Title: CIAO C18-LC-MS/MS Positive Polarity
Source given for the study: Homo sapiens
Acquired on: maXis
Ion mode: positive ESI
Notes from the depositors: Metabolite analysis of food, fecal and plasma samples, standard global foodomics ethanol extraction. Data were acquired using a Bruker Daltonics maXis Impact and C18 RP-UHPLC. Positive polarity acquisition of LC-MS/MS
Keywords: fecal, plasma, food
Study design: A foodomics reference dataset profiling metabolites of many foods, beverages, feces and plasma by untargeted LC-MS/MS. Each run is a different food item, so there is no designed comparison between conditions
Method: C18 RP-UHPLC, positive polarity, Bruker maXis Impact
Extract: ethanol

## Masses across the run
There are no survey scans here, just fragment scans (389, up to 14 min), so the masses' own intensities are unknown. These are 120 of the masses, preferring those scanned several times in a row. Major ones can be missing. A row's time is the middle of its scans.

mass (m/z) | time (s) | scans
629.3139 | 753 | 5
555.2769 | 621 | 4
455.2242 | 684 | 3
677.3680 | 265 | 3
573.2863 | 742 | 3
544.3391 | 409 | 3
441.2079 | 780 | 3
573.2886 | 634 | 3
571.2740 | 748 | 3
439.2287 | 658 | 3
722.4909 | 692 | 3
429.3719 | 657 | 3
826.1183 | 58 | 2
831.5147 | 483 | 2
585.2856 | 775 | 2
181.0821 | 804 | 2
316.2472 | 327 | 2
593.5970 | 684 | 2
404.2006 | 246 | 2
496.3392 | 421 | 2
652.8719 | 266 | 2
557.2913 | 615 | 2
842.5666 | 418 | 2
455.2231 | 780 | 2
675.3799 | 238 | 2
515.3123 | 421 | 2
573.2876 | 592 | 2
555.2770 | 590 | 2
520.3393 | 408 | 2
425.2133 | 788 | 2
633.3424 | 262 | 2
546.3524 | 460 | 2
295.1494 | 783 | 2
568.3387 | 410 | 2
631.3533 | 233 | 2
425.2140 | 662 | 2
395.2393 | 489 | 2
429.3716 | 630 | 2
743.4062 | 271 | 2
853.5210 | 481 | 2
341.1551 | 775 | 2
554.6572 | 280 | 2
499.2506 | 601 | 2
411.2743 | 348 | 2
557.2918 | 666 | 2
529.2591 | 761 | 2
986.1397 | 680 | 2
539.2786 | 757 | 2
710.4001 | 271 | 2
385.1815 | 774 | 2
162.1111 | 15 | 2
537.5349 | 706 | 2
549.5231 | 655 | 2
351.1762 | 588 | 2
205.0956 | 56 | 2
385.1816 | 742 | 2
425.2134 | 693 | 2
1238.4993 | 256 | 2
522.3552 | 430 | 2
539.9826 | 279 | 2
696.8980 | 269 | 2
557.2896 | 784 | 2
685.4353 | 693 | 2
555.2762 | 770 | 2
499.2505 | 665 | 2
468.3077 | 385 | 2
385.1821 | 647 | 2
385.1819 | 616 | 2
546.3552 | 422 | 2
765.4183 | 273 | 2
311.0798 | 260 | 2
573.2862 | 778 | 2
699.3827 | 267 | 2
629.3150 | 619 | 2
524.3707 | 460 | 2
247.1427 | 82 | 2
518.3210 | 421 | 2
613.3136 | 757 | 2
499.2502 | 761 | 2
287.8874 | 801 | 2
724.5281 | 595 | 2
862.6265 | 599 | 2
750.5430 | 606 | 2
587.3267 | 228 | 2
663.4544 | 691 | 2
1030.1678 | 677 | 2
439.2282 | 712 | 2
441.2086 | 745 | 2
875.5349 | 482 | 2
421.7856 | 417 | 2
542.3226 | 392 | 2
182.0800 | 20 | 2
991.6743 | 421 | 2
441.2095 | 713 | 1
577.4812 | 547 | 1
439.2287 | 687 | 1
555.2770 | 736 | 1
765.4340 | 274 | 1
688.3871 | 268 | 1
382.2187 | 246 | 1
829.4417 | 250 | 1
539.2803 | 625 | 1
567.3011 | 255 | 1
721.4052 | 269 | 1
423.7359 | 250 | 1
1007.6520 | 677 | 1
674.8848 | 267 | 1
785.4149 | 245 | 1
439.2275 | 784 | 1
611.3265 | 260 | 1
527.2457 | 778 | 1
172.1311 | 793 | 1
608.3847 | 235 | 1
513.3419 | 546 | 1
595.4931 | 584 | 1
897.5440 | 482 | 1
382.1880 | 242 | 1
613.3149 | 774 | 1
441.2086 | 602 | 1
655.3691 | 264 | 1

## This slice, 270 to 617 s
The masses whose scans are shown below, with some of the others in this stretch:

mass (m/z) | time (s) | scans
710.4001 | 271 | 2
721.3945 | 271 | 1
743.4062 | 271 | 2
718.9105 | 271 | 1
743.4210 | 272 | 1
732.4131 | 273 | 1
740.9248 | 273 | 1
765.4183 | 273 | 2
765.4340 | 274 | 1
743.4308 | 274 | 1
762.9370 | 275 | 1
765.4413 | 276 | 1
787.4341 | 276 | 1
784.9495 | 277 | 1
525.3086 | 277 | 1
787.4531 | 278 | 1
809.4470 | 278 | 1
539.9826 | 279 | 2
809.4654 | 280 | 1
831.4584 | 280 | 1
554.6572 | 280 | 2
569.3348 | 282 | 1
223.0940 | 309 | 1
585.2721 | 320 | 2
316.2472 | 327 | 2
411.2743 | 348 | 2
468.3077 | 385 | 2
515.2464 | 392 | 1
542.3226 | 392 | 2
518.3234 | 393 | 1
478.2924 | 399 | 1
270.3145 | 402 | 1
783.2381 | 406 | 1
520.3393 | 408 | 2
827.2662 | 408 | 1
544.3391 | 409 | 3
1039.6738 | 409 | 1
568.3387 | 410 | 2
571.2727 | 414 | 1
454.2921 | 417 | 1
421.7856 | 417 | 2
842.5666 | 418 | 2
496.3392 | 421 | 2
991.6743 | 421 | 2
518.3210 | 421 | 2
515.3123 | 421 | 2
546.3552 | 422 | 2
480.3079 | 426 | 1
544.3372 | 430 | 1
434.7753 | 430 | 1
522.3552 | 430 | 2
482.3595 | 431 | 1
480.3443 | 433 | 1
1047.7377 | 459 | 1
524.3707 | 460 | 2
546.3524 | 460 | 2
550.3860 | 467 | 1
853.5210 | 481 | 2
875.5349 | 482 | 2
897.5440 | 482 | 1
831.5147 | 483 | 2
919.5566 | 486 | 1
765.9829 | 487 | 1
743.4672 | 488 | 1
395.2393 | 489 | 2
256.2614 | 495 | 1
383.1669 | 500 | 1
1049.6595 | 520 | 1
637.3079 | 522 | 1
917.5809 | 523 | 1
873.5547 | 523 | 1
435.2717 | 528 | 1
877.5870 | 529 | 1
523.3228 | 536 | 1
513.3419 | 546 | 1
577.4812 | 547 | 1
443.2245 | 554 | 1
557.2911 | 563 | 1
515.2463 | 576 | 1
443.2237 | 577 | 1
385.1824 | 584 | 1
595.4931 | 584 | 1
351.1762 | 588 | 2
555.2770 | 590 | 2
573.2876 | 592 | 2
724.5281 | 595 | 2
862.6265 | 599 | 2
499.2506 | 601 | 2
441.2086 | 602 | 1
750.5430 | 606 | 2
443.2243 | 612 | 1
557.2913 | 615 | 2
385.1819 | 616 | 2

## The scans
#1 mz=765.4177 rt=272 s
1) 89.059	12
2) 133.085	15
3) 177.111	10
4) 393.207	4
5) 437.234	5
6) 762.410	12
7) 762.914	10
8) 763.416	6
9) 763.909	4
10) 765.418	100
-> Small ions: 89.059 C4H9O2+. Possible markers: 89.059 (polyethylene glycol unit).

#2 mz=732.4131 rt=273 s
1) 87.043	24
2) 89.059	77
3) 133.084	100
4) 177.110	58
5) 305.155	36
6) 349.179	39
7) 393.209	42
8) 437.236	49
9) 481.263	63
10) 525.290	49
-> Small ions: 89.059 C4H9O2+, 87.043 C4H7O2+. Possible markers: 89.059 (polyethylene glycol unit).

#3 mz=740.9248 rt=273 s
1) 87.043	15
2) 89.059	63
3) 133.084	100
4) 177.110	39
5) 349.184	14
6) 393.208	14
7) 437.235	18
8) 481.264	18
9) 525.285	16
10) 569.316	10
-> Small ions: 89.059 C4H9O2+, 87.043 C4H7O2+. Possible markers: 89.059 (polyethylene glycol unit).

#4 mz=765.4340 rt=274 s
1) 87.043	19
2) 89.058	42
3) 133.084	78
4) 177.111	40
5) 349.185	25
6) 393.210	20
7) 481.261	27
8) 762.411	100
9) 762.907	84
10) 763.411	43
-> Small ions: 89.058 C4H9O2+, 87.043 C4H7O2+. Possible markers: 89.058 (polyethylene glycol unit).

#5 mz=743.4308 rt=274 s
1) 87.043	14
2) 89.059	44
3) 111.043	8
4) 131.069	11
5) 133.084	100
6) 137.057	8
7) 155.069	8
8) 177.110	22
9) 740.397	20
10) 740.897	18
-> Small ions: 89.059 C4H9O2+, 87.043 C4H7O2+. Possible markers: 89.059 (polyethylene glycol unit).

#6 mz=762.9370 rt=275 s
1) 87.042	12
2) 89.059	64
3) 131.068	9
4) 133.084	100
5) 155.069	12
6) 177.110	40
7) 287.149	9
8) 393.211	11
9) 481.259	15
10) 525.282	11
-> Small ions: 89.059 C4H9O2+, 87.042 C4H7O2+. Possible markers: 89.059 (polyethylene glycol unit).

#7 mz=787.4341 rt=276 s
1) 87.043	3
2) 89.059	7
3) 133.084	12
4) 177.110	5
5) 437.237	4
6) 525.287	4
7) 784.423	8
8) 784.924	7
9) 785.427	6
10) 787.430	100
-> Small ions: 89.059 C4H9O2+, 87.043 C4H7O2+. Possible markers: 89.059 (polyethylene glycol unit).

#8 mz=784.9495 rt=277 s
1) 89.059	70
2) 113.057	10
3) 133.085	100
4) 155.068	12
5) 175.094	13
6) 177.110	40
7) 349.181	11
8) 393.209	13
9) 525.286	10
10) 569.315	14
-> Small ions: 89.059 C4H9O2+. Possible markers: 89.059 (polyethylene glycol unit).

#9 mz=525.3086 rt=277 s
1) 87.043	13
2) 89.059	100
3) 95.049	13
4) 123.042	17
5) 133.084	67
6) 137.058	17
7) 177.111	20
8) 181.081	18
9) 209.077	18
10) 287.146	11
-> Small ions: 89.059 C4H9O2+, 87.043 C4H7O2+. Possible markers: 89.059 (polyethylene glycol unit).

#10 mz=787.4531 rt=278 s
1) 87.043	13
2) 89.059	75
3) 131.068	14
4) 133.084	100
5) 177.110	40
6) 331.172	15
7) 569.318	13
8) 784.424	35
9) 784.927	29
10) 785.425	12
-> Small ions: 89.059 C4H9O2+, 87.043 C4H7O2+. Possible markers: 89.059 (polyethylene glycol unit).

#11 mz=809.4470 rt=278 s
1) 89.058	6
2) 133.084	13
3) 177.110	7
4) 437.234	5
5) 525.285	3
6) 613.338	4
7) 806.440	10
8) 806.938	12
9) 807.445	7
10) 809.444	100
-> Small ions: 89.058 C4H9O2+. Possible markers: 89.058 (polyethylene glycol unit).

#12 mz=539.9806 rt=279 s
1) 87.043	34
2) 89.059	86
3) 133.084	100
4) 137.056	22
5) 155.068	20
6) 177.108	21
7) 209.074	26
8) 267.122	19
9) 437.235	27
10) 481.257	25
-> Small ions: 89.059 C4H9O2+, 87.043 C4H7O2+. Possible markers: 89.059 (polyethylene glycol unit).

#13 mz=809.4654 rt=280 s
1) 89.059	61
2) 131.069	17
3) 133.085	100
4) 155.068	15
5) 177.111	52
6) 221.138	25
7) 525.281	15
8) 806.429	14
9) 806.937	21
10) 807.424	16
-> Small ions: 89.059 C4H9O2+. Possible markers: 89.059 (polyethylene glycol unit).

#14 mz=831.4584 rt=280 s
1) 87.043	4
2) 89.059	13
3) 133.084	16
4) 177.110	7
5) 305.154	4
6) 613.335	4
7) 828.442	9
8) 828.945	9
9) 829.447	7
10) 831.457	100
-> Small ions: 89.059 C4H9O2+, 87.043 C4H7O2+. Possible markers: 89.059 (polyethylene glycol unit).

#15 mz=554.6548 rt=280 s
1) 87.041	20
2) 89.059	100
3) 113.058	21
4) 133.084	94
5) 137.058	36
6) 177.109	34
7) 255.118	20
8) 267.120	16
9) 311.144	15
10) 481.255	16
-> Small ions: 89.059 C4H9O2+, 87.041 C4H7O2+. Possible markers: 89.059 (polyethylene glycol unit).

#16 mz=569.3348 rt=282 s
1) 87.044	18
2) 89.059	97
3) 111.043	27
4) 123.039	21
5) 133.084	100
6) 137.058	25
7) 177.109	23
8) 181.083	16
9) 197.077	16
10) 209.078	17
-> Best ion formula, uncertain: C30H49O10+. This scan alone may not settle the call. (p = 0.75)

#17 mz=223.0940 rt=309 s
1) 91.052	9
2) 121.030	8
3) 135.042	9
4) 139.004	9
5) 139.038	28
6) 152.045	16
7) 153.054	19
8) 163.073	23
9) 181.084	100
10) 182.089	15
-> Losses from the precursor: C2H4O2 to 163.073. Peaks explained: 163.073 C10H11O2+, 153.054 C8H9O3+, 139.038 C7H7O3+, 91.052 C7H7+. Composition C12H15O4+; not identified further. (p = 1.00)

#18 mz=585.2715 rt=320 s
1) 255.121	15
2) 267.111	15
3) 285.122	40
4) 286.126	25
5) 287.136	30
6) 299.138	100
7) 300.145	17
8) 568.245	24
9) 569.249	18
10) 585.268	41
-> Losses from the precursor: NH3 to 568.245. Fragments: 568.245 C33H34N3O6+, 287.136 C16H19N2O3+, 286.126 C13H20NO6+. Best ion formula, uncertain: C33H37N4O6+. (p = 0.66) Class: Tetrapyrroles and derivatives.

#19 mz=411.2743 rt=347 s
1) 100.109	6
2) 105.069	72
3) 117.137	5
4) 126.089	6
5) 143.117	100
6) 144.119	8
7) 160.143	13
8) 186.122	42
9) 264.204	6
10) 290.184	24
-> Likely CC(NC(=O)NCCCCCCNC(=O)NC(C)c1ccccc1)c1ccccc1 (C24H34N4O2, [M+H]+). (p = 0.78).
Candidates for C24H34N4O2 [M+H]+, with the chance of each: 0.78 CC(NC(=O)NCCCCCCNC(=O)NC(C)c1ccccc1)c1ccccc1; 0.22 other

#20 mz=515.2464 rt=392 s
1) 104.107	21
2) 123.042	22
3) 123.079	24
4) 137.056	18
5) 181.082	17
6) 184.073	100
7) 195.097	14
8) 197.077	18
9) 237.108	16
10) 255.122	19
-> Small ions: 104.107 C5H14NO+. Possible markers: 104.107 (choline).

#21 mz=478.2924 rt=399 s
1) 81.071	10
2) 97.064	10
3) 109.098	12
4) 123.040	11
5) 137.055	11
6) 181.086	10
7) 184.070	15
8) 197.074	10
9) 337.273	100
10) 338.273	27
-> Losses from the precursor: C2H8NO4P to 337.273. Peaks explained: 337.273 C21H37O3+, 184.070 C5H15NO4P+. Best ion formula, uncertain: C23H45NO7P+. (p = 0.87)

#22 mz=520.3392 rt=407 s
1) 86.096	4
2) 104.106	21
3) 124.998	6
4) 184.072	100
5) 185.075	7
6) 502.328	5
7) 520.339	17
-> [M+H]+ of LPC 18:2, C26H50NO7P (rule-based lipid annotation). Double-bond position and branching are not determined.

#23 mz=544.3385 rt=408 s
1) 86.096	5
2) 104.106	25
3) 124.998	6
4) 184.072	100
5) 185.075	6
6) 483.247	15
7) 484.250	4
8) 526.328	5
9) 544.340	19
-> Probably LPC 20:4, C28H50NO7P, as [M+H]+. (p = 0.73)

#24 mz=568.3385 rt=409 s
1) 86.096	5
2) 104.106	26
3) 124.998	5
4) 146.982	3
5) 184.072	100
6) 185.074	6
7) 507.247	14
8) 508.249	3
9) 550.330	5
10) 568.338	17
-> Assigned product ions: 124.998 C2H6O4P+, 104.106 C5H14NO+, 86.096 C5H12N+. Probably LPC 22:6, C30H50NO7P, as [M+H]+. (p = 0.86)

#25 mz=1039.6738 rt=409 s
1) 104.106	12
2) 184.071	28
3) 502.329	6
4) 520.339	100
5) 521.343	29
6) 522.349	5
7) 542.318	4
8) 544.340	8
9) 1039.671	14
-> Comes out with scan 22, and together they fit one molecule, C26H50NO7P, as [M+H]+ there and [2M+H]+ here. That would make the ion C52H101N2O14P2+.

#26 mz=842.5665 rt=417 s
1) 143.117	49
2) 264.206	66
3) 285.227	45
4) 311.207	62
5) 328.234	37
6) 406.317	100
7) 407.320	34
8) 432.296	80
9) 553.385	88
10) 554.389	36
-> No confident match or formula.

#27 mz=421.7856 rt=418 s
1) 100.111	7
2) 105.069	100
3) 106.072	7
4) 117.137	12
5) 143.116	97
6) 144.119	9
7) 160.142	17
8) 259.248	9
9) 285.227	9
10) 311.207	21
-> Small ions: 160.142 C7H18N3O+, 117.137 C6H17N2+, 100.111 C6H14N+.

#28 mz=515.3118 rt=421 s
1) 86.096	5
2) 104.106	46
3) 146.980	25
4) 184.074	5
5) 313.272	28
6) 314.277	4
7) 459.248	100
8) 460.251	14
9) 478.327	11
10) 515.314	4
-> Losses from the precursor: C4H8 to 459.248. Small ions: 104.106 C5H14NO+, 86.096 C5H12N+. Possible markers: 104.106 (choline).

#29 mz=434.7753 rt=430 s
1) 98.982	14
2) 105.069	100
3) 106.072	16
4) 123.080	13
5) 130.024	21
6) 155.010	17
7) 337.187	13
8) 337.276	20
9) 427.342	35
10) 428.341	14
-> Unassigned.

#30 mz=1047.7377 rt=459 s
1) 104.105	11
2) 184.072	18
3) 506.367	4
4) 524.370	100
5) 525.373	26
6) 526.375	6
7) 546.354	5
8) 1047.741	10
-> Composition C52H109N2O14P2+; not identified further. Much of the strong signal is not assigned to this ion.

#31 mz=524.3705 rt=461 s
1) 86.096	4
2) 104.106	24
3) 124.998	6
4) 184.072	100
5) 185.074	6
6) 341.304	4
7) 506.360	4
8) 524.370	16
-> Fragments: 506.360 C26H53NO6P+, 184.072 C5H15NO4P+, 124.998 C2H6O4P+, 104.106 C5H14NO+. lysophosphatidylcholine; LPC 18:0; C26H54NO7P; [M+H]+. Branching and the place of the chain on the backbone are not determined.

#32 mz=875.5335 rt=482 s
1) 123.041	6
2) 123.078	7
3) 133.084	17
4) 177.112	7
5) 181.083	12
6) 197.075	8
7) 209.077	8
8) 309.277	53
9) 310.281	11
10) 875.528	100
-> No confident match or formula.

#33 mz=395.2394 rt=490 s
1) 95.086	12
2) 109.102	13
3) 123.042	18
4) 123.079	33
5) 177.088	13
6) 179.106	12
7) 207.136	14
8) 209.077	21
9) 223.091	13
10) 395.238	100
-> Small ions: 109.102 C8H13+, 95.086 C7H11+.

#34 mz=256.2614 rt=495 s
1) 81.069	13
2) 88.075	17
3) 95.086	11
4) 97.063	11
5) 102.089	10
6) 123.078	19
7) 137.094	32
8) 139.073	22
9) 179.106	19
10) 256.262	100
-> Ion C16H34NO+, likely [M+H]+ of C16H33NO; structure open.

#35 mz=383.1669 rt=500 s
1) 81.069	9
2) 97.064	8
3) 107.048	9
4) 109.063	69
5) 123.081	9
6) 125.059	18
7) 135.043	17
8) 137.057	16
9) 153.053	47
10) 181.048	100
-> Candidate ion formulas, none certain: C17H28NaO8+ 0.17.

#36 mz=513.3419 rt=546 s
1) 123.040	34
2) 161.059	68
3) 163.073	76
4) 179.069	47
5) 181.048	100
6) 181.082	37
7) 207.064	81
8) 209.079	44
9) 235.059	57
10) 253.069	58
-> Ion C28H49O8+, likely [M+H]+ of C28H48O8; structure open. This scan alone may not settle the call. (p = 0.80)

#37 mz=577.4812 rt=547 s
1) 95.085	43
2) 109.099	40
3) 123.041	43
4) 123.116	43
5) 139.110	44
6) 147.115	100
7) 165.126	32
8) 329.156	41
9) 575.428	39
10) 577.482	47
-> Small ions: 123.116 C9H15+.

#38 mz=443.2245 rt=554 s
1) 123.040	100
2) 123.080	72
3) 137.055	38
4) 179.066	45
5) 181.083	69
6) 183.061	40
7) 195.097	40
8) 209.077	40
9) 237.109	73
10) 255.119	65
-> Best ion formula, uncertain: C20H36NaO9+. This scan alone may not settle the call. (p = 0.72)

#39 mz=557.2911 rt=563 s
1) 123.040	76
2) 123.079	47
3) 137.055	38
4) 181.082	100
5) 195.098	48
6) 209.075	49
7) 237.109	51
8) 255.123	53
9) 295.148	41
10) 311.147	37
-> Candidate ion formulas, none certain: C26H46NaO11+ 0.14.

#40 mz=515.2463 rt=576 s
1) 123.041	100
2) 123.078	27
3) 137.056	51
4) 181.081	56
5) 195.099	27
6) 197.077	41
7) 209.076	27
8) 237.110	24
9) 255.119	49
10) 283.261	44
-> Best ion formula, uncertain: C23H40NaO11+. This scan alone may not settle the call. (p = 0.62)

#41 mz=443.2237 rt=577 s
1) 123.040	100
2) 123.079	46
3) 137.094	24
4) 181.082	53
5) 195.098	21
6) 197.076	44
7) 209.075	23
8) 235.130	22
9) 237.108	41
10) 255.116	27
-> Best ion formula, uncertain: C20H36NaO9+. This scan alone may not settle the call. (p = 0.69)

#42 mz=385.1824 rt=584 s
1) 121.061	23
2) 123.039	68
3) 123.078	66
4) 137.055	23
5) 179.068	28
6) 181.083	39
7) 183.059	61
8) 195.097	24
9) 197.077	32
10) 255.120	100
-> No confident match or formula.

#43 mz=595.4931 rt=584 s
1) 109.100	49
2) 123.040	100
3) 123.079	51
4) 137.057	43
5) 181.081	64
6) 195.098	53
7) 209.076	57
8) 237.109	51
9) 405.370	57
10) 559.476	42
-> No annotation.

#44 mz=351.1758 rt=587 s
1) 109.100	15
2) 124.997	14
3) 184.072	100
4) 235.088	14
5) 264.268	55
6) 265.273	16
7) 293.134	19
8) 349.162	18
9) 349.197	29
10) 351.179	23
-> Unknown.

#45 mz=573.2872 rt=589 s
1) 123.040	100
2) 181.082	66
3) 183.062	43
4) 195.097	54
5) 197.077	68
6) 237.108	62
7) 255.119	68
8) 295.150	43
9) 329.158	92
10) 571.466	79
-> No annotation.

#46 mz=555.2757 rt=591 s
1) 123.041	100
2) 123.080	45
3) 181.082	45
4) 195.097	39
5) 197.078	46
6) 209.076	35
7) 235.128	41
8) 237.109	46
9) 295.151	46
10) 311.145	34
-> Candidate ion formulas, none certain: C26H44NaO11+ 0.11.

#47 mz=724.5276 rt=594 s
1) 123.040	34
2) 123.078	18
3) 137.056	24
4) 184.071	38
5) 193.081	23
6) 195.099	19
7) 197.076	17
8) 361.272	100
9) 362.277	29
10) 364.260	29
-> Best ion formula, uncertain: C41H75NO7P+. (p = 0.76)

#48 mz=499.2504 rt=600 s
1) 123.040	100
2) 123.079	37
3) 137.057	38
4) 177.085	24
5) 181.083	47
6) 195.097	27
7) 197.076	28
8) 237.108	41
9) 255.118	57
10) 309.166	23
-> Candidate ion formulas, none certain: C23H40NaO10+ 0.10.

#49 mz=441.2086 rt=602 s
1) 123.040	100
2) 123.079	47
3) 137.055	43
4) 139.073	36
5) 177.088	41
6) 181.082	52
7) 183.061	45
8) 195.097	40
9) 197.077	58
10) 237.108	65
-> Ion C20H34NaO9+, likely [M+Na]+ of C20H34O9; structure open. This scan alone may not settle the call. (p = 0.81)

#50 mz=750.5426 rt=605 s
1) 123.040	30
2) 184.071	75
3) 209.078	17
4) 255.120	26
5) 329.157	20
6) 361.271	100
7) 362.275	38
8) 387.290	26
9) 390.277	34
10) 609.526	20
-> Assigned product ions: 361.271 C23H37O3+, 184.071 C5H15NO4P+. Best ion formula, uncertain: C43H77NO7P+. (p = 0.88)

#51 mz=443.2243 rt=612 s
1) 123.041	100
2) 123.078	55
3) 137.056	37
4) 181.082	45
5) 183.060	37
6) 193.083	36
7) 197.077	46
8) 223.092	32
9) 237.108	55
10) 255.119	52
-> Best ion formula, uncertain: C20H36NaO9+. This scan alone may not settle the call. (p = 0.72)

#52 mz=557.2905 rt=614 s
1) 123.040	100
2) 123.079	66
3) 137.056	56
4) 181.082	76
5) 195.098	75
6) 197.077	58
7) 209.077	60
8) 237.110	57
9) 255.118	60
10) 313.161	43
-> Candidate ion formulas, none certain: C26H46NaO11+ 0.11.

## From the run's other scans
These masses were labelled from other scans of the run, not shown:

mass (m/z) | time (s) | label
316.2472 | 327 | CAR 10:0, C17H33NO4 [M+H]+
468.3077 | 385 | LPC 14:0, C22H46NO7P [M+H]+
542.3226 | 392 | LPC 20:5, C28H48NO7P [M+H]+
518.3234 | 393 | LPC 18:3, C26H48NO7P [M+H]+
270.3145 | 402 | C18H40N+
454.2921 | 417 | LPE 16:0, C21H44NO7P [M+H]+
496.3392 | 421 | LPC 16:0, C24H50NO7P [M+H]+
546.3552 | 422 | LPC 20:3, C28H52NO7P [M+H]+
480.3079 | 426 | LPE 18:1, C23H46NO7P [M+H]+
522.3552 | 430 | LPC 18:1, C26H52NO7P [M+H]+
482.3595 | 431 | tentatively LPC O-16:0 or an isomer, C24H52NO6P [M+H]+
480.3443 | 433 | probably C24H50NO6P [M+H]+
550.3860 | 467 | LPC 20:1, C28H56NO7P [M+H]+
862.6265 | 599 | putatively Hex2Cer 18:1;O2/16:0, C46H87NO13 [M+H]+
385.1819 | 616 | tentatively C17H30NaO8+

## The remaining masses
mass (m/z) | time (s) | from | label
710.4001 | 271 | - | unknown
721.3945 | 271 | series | probably an ethoxylated polymer, in a series 44.026 Da apart in neutral mass
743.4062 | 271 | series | probably an ethoxylated polymer, in a series 44.026 Da apart in neutral mass
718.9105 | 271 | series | probably an ethoxylated polymer, in a series 44.026 Da apart in neutral mass
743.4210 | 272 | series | probably an ethoxylated polymer, in a series 44.026 Da apart in neutral mass
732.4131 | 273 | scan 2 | unknown
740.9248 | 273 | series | probably an ethoxylated polymer, in a series 44.026 Da apart in neutral mass
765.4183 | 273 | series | probably an ethoxylated polymer, in a series 44.026 Da apart in neutral mass
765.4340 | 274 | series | probably an ethoxylated polymer, in a series 44.026 Da apart in neutral mass
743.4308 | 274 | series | probably an ethoxylated polymer, in a series 44.026 Da apart in neutral mass
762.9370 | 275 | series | probably an ethoxylated polymer, in a series 44.026 Da apart in neutral mass
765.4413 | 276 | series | probably an ethoxylated polymer, in a series 44.026 Da apart in neutral mass
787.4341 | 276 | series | probably an ethoxylated polymer, in a series 44.026 Da apart in neutral mass
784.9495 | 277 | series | probably an ethoxylated polymer, in a series 44.026 Da apart in neutral mass
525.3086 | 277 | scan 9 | unknown
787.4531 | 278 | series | probably an ethoxylated polymer, in a series 44.026 Da apart in neutral mass
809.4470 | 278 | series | probably an ethoxylated polymer, in a series 44.026 Da apart in neutral mass
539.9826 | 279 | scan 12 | unknown
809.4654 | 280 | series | probably an ethoxylated polymer, in a series 44.026 Da apart in neutral mass
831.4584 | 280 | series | probably an ethoxylated polymer, in a series 44.026 Da apart in neutral mass
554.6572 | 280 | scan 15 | unknown
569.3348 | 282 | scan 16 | tentatively C30H49O10+
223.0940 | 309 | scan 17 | C12H15O4+
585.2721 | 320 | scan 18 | tentatively C33H37N4O6+
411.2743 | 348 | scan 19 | likely CC(NC(=O)NCCCCCCNC(=O)NC(C)c1ccccc1)c1ccccc1, C24H34N4O2 [M+H]+
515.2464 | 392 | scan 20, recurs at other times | unknown (perhaps background, or a peak's tail)
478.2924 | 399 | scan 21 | tentatively C23H45NO7P+
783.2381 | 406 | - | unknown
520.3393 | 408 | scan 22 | LPC 18:2, C26H50NO7P [M+H]+
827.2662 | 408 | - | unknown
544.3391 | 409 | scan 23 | likely LPC 20:4, C28H50NO7P [M+H]+
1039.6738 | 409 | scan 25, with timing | probably [2M+H]+ of the molecule that gives 520.3393 (LPC 18:2)
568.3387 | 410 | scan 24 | likely LPC 22:6, C30H50NO7P [M+H]+
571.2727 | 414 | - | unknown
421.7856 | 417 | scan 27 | unknown
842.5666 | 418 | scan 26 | unknown
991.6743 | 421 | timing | probably [2M+H]+ of the molecule that gives 496.3392 (LPC 16:0)
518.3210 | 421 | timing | probably [M+Na]+ of the molecule that gives 496.3392 (LPC 16:0)
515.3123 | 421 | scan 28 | unknown
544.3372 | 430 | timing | probably [M+Na]+ of the molecule that gives 522.3552 (LPC 18:1)
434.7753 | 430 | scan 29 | unknown
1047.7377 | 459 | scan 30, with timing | probably [2M+H]+ of the molecule that gives 524.3707 (LPC 18:0)
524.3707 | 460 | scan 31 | LPC 18:0, C26H54NO7P [M+H]+
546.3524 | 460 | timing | probably [M+Na]+ of the molecule that gives 524.3707 (LPC 18:0)
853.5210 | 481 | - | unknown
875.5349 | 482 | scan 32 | unknown
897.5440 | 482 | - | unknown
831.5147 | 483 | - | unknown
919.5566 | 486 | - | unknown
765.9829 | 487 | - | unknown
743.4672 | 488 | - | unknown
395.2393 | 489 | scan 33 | unknown
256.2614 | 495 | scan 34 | probably C16H33NO [M+H]+
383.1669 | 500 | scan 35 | unknown
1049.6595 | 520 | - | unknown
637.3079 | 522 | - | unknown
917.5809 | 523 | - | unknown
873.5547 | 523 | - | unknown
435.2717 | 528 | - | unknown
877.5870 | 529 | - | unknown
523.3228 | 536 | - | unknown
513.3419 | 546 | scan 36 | probably C28H48O8 [M+H]+
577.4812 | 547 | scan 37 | unknown
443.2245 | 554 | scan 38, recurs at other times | tentatively C20H36NaO9+ (perhaps background, or a peak's tail)
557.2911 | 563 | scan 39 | unknown
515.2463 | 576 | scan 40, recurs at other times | tentatively C23H40NaO11+ (perhaps background, or a peak's tail)
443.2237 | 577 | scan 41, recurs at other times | tentatively C20H36NaO9+ (perhaps background, or a peak's tail)
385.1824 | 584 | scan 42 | unknown
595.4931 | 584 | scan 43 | unknown
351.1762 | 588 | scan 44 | unknown
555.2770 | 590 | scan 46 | unknown
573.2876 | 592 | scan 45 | unknown
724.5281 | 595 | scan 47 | tentatively C41H75NO7P+
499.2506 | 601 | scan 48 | unknown
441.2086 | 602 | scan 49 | probably C20H34O9 [M+Na]+
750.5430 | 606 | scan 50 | tentatively C43H77NO7P+
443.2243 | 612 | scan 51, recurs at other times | tentatively C20H36NaO9+ (perhaps background, or a peak's tail)
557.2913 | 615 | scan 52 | unknown

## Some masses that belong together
- At 408 s, 2 masses probably come from one molecule, LPC 18:2 (C26H50NO7P): 520.3393 [M+H]+ and 1039.6738 [2M+H]+.
- At 421 s, 3 masses probably come from one molecule, LPC 16:0 (C24H50NO7P): 496.3392 [M+H]+, 518.3210 [M+Na]+ and 991.6743 [2M+H]+.
- At 430 s, 2 masses probably come from one molecule, LPC 18:1 (C26H52NO7P): 522.3552 [M+H]+ and 544.3372 [M+Na]+.
- At 460 s, 3 masses probably come from one molecule, LPC 18:0 (C26H54NO7P): 524.3707 [M+H]+, 546.3524 [M+Na]+ and 1047.7377 [2M+H]+.